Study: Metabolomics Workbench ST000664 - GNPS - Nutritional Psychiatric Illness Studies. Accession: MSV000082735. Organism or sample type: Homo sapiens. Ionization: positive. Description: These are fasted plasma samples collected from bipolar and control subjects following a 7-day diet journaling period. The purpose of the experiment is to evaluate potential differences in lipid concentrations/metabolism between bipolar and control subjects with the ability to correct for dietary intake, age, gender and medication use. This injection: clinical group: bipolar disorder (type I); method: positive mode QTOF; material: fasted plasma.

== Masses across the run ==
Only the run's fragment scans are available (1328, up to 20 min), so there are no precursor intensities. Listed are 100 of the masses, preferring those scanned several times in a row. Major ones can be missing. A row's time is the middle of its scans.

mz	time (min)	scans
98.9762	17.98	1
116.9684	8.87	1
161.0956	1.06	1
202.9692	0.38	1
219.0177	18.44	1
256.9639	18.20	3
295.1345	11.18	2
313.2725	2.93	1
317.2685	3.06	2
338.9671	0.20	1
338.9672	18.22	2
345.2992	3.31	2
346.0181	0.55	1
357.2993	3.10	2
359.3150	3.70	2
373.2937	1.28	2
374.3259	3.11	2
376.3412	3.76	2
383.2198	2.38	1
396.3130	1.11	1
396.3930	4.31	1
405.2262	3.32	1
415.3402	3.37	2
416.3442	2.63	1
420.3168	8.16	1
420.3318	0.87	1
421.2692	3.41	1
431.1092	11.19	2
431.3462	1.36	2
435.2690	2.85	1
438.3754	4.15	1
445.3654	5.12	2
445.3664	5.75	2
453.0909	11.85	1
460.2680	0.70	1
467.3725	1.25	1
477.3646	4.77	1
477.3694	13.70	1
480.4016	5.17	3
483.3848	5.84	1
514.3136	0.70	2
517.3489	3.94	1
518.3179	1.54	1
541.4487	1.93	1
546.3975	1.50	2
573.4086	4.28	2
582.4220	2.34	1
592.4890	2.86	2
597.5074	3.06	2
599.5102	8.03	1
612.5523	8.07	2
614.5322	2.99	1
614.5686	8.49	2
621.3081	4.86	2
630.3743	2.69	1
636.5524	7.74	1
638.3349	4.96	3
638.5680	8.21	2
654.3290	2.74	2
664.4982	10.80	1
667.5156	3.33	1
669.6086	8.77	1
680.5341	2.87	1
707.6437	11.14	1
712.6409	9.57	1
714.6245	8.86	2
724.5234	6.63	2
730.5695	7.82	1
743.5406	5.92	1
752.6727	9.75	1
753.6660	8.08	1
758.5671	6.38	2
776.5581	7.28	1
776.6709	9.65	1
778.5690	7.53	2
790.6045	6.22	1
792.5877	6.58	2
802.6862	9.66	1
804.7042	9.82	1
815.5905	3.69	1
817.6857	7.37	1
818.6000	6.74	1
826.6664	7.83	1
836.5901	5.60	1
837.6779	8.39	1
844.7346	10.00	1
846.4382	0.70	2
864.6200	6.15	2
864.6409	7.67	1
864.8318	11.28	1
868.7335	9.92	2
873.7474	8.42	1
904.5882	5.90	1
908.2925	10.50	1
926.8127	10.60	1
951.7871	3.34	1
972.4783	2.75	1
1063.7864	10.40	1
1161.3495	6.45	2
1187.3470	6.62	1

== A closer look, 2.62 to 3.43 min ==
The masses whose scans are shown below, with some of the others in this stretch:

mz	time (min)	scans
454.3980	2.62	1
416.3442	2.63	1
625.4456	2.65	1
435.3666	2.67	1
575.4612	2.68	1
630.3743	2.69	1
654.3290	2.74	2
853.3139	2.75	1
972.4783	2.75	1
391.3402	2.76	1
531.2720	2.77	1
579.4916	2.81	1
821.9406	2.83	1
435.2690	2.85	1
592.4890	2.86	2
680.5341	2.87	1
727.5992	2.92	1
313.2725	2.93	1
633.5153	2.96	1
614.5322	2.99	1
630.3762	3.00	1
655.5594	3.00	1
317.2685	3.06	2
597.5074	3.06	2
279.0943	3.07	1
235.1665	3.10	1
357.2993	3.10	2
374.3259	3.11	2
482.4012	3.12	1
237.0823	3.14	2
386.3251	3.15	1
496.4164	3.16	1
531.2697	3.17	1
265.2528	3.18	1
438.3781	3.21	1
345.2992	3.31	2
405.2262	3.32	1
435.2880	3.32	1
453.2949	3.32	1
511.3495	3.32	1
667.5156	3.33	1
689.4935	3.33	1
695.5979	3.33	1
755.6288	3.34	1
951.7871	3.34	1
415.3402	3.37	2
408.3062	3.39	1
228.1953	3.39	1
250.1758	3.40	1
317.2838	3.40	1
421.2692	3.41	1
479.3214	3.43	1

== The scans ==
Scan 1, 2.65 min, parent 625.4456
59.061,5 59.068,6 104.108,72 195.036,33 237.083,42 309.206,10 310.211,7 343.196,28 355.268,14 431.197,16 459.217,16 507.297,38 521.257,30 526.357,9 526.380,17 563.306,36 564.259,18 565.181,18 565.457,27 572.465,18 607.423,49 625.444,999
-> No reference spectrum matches. No confident formula. Low-mass fragments fit 104.108 C5H14NO+, 59.061 C2H7N2+.

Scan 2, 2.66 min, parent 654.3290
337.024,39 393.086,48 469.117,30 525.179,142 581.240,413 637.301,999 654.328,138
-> Tentatively CC(C)(C)c1ccc(OP2(=O)OCC3(CO2)COP(=O)(Oc2ccc(C(C)(C)C)cc2C(C)(C)C)OC3)c(C(C)(C)C)c1 (C33H50O8P2, [M+NH4]+). Confidence 0.63.
Structure candidates for C33H50O8P2 [M+NH4]+, most likely first: CC(C)(C)c1ccc(OP2(=O)OCC3(CO2)COP(=O)(Oc2ccc(C(C)(C)C)cc2C(C)(C)C)OC3)c(C(C)(C)C)c1, p=63%; other, p=37%
Assigned peaks: m/z 393.086 C15H23O8P2+; m/z 525.179 C25H35O8P2+ (C8H19N lost); m/z 581.240 C29H43O8P2+ (C4H11N lost); m/z 637.301 C33H51O8P2+ (NH3 lost); m/z 654.328 C33H54NO8P2+ precursor

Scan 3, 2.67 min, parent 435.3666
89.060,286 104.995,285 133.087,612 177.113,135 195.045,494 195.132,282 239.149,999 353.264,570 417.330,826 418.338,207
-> Likely formula C24H50O6 ([M+H]+, ion C24H51O6+).

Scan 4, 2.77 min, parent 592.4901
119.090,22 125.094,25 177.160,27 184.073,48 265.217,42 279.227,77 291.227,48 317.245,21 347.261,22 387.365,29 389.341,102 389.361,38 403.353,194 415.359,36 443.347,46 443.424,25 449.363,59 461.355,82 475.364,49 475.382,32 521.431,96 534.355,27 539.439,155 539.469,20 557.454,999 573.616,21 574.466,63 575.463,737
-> Ion formula probably C36H66NO5+. This ion alone may not settle the call. Confidence 0.73.
Assigned peaks: m/z 265.217 C17H29O2+; m/z 389.341 C26H45O2+; m/z 449.363 C28H49O4+ (C8H17NO lost); m/z 557.454 C36H61O4+ (H2O + NH3 lost)

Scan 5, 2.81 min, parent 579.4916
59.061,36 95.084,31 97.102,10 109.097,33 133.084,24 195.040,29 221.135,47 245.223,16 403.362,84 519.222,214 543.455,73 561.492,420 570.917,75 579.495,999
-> Ion formula probably C36H67O5+. This scan alone may not settle the call.

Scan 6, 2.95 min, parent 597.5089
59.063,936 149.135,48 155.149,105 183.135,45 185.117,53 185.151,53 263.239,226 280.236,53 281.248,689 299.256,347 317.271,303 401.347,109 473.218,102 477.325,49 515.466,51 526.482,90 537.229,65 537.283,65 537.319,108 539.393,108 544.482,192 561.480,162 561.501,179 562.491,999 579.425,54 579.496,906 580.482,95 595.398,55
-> Ion formula probably C36H69O6+.

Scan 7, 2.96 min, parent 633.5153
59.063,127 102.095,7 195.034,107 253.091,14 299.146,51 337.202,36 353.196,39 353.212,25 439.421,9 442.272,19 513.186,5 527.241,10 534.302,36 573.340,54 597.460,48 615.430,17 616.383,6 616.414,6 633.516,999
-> Composition C38H69N2O5+; not identified further. This ion alone may not settle the call.

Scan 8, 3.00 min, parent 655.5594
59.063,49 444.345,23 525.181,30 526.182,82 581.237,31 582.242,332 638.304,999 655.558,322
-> Composition C38H75N2O6+; not identified further. This ion alone may not settle the call. Much of the strong signal is not assigned to this ion.

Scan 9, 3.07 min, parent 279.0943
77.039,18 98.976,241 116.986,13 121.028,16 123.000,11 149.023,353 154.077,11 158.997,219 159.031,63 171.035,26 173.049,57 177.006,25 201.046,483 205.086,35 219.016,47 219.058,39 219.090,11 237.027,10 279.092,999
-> Triphenylphosphine oxide, O=P(c1ccccc1)(c1ccccc1)c1ccccc1 or a close isomer (C18H15OP, [M+H]+).

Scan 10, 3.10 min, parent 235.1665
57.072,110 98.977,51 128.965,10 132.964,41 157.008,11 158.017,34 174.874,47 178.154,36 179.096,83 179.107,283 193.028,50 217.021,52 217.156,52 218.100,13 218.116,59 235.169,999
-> Ion formula probably C15H23O2+. This scan alone may not settle the call.

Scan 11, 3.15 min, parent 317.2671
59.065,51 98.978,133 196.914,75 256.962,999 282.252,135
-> Ion formula probably C18H37O4+. This scan alone may not settle the call. Much of the strong signal is not assigned to this ion.

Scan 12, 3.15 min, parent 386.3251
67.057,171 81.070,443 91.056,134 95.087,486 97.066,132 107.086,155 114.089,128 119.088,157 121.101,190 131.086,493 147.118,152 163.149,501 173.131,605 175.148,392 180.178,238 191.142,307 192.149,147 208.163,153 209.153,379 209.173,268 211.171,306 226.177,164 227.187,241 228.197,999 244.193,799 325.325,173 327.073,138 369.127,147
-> Ion formula probably C22H44NO4+. This scan alone may not settle the call. Confidence 0.75.
Assigned peaks: m/z 81.070 C6H9+; m/z 97.066 C6H9O+; m/z 107.086 C8H11+; m/z 121.101 C9H13+; m/z 131.086 C10H11+; m/z 147.118 C11H15+; m/z 163.149 C12H19+; m/z 175.148 C13H19+; m/z 191.142 C13H19O+; m/z 209.153 C13H21O2+; m/z 211.171 C13H23O2+ (C9H21NO2 lost); m/z 228.197 C13H26NO2+ (C9H18O2 lost); m/z 244.193 C13H26NO3+ (C9H18O lost)

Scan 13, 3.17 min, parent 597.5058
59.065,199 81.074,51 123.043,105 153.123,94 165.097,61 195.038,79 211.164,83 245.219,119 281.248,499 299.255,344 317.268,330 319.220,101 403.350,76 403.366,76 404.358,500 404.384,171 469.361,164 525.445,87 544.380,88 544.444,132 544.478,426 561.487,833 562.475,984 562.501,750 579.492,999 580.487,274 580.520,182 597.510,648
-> Ion formula probably C36H69O6+.

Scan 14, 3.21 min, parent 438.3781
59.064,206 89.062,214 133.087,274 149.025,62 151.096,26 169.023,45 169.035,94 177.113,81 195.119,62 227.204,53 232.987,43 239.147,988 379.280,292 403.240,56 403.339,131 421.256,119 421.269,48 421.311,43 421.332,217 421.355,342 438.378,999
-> Composition C23H52NO6+; not identified further. This scan alone may not settle the call.

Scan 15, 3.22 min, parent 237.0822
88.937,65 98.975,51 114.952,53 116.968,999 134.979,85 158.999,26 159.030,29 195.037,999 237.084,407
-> Likely inorganic or metal-containing ion. Confidence 0.93.

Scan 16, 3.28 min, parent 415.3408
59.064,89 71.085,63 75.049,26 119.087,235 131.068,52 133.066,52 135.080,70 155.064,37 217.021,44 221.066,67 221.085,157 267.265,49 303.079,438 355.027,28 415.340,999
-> Ion formula probably C24H47O5+. This scan alone may not settle the call.

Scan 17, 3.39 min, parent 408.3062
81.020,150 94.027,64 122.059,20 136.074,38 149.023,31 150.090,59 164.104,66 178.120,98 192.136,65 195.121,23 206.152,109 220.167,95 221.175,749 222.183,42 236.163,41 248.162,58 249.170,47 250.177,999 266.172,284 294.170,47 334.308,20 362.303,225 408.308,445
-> Ion formula probably C22H43NNaO4+. This ion alone may not settle the call. Confidence 0.75.
Assigned peaks: m/z 94.027 C3H5NNaO+; m/z 150.090 C7H13NNaO+; m/z 164.104 C8H15NNaO+; m/z 178.120 C9H17NNaO+; m/z 192.136 C10H19NNaO+; m/z 206.152 C11H21NNaO+; m/z 220.167 C12H23NNaO+ (C10H20O3 lost); m/z 221.175 C11H25O4+ (C11H18NNa lost); m/z 222.183 C12H25NNaO+ (C10H18O3 lost); m/z 236.163 C12H23NNaO2+ (C10H20O2 lost); m/z 248.162 C13H23NNaO2+ (C9H20O2 lost); m/z 250.177 C13H25NNaO2+ (C9H18O2 lost); m/z 266.172 C13H25NNaO3+ (C9H18O lost); m/z 294.170 C14H25NNaO4+ (C8H18 lost); m/z 362.303 C21H41NNaO2+ (CH2O2 lost); m/z 408.308 C22H43NNaO4+ precursor

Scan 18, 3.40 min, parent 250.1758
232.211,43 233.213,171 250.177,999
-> Composition C13H25NNaO2+; not identified further. This ion alone may not settle the call.

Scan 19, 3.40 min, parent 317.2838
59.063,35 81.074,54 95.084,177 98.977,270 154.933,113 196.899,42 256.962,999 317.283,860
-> Ion formula probably C22H37O+. This ion alone may not settle the call.

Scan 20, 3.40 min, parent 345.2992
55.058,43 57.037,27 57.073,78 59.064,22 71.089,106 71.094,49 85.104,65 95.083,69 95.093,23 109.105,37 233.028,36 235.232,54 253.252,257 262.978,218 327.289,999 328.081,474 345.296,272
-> Likely formula C20H40O4 ([M+H]+, ion C20H41O4+). This scan alone may not settle the call. Confidence 0.86.
Assigned peaks: m/z 253.252 C17H33O+ (C3H8O3 lost); m/z 327.289 C20H39O3+ (H2O lost)

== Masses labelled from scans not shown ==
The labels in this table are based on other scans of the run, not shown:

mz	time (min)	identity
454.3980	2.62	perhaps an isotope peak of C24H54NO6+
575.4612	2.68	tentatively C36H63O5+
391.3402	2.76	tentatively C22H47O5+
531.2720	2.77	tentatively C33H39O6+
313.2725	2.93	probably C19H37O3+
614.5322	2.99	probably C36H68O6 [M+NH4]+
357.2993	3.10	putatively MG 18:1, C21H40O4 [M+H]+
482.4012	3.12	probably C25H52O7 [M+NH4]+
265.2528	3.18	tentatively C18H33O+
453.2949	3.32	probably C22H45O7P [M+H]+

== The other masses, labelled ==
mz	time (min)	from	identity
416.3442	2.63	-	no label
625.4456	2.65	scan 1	no label
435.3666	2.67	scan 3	probably C24H50O6 [M+H]+
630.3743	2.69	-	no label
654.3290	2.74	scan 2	tentatively CC(C)(C)c1ccc(OP2(=O)OCC3(CO2)COP(=O)(Oc2ccc(C(C)(C)C)cc2C(C)(C)C)OC3)c(C(C)(C)C)c1, C33H50O8P2 [M+NH4]+, usually a lab contaminant
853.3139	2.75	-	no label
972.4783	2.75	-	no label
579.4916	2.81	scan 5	tentatively C36H67O5+
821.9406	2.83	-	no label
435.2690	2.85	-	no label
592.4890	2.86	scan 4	tentatively C36H66NO5+
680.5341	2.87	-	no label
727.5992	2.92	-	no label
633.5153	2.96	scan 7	probably C38H69N2O5+
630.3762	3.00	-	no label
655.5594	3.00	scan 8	probably C38H75N2O6+ (the spectrum may be mixed)
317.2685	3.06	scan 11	tentatively C18H37O4+ (the spectrum may be mixed)
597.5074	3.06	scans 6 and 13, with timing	probably [M+H]+ of the molecule that gives 614.5322 (C36H68O6)
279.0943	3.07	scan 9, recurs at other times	likely Triphenylphosphine oxide or an isomer, C18H15OP [M+H]+, usually a lab contaminant (perhaps background, or a peak's tail)
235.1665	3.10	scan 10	tentatively C15H23O2+
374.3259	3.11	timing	probably [M+NH4]+ of the molecule that gives 357.2993 (putatively MG 18:1)
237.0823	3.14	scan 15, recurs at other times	probably an inorganic or metal-containing ion (perhaps background, or a peak's tail)
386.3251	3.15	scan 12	tentatively C22H44NO4+
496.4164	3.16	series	probably a PEG-type polymer or detergent, in a series with steps of C2H4O
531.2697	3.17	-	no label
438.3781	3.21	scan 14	probably C23H52NO6+
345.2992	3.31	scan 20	probably C20H40O4 [M+H]+
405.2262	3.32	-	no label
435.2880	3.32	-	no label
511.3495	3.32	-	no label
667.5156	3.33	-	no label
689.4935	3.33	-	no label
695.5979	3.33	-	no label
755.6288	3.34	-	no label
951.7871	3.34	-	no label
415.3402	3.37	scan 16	tentatively C24H47O5+
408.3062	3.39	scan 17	tentatively C22H43NNaO4+
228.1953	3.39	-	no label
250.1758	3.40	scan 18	probably C13H25NNaO2+
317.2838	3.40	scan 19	tentatively C22H37O+
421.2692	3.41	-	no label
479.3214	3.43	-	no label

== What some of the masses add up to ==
- At 2.99 min, 2 masses probably come from one molecule, C36H68O6: 614.5322 [M+NH4]+ and 597.5074 [M+H]+.
- At 3.10 min, 2 masses probably come from one molecule, putatively MG 18:1 (C21H40O4): 357.2993 [M+H]+ and 374.3259 [M+NH4]+.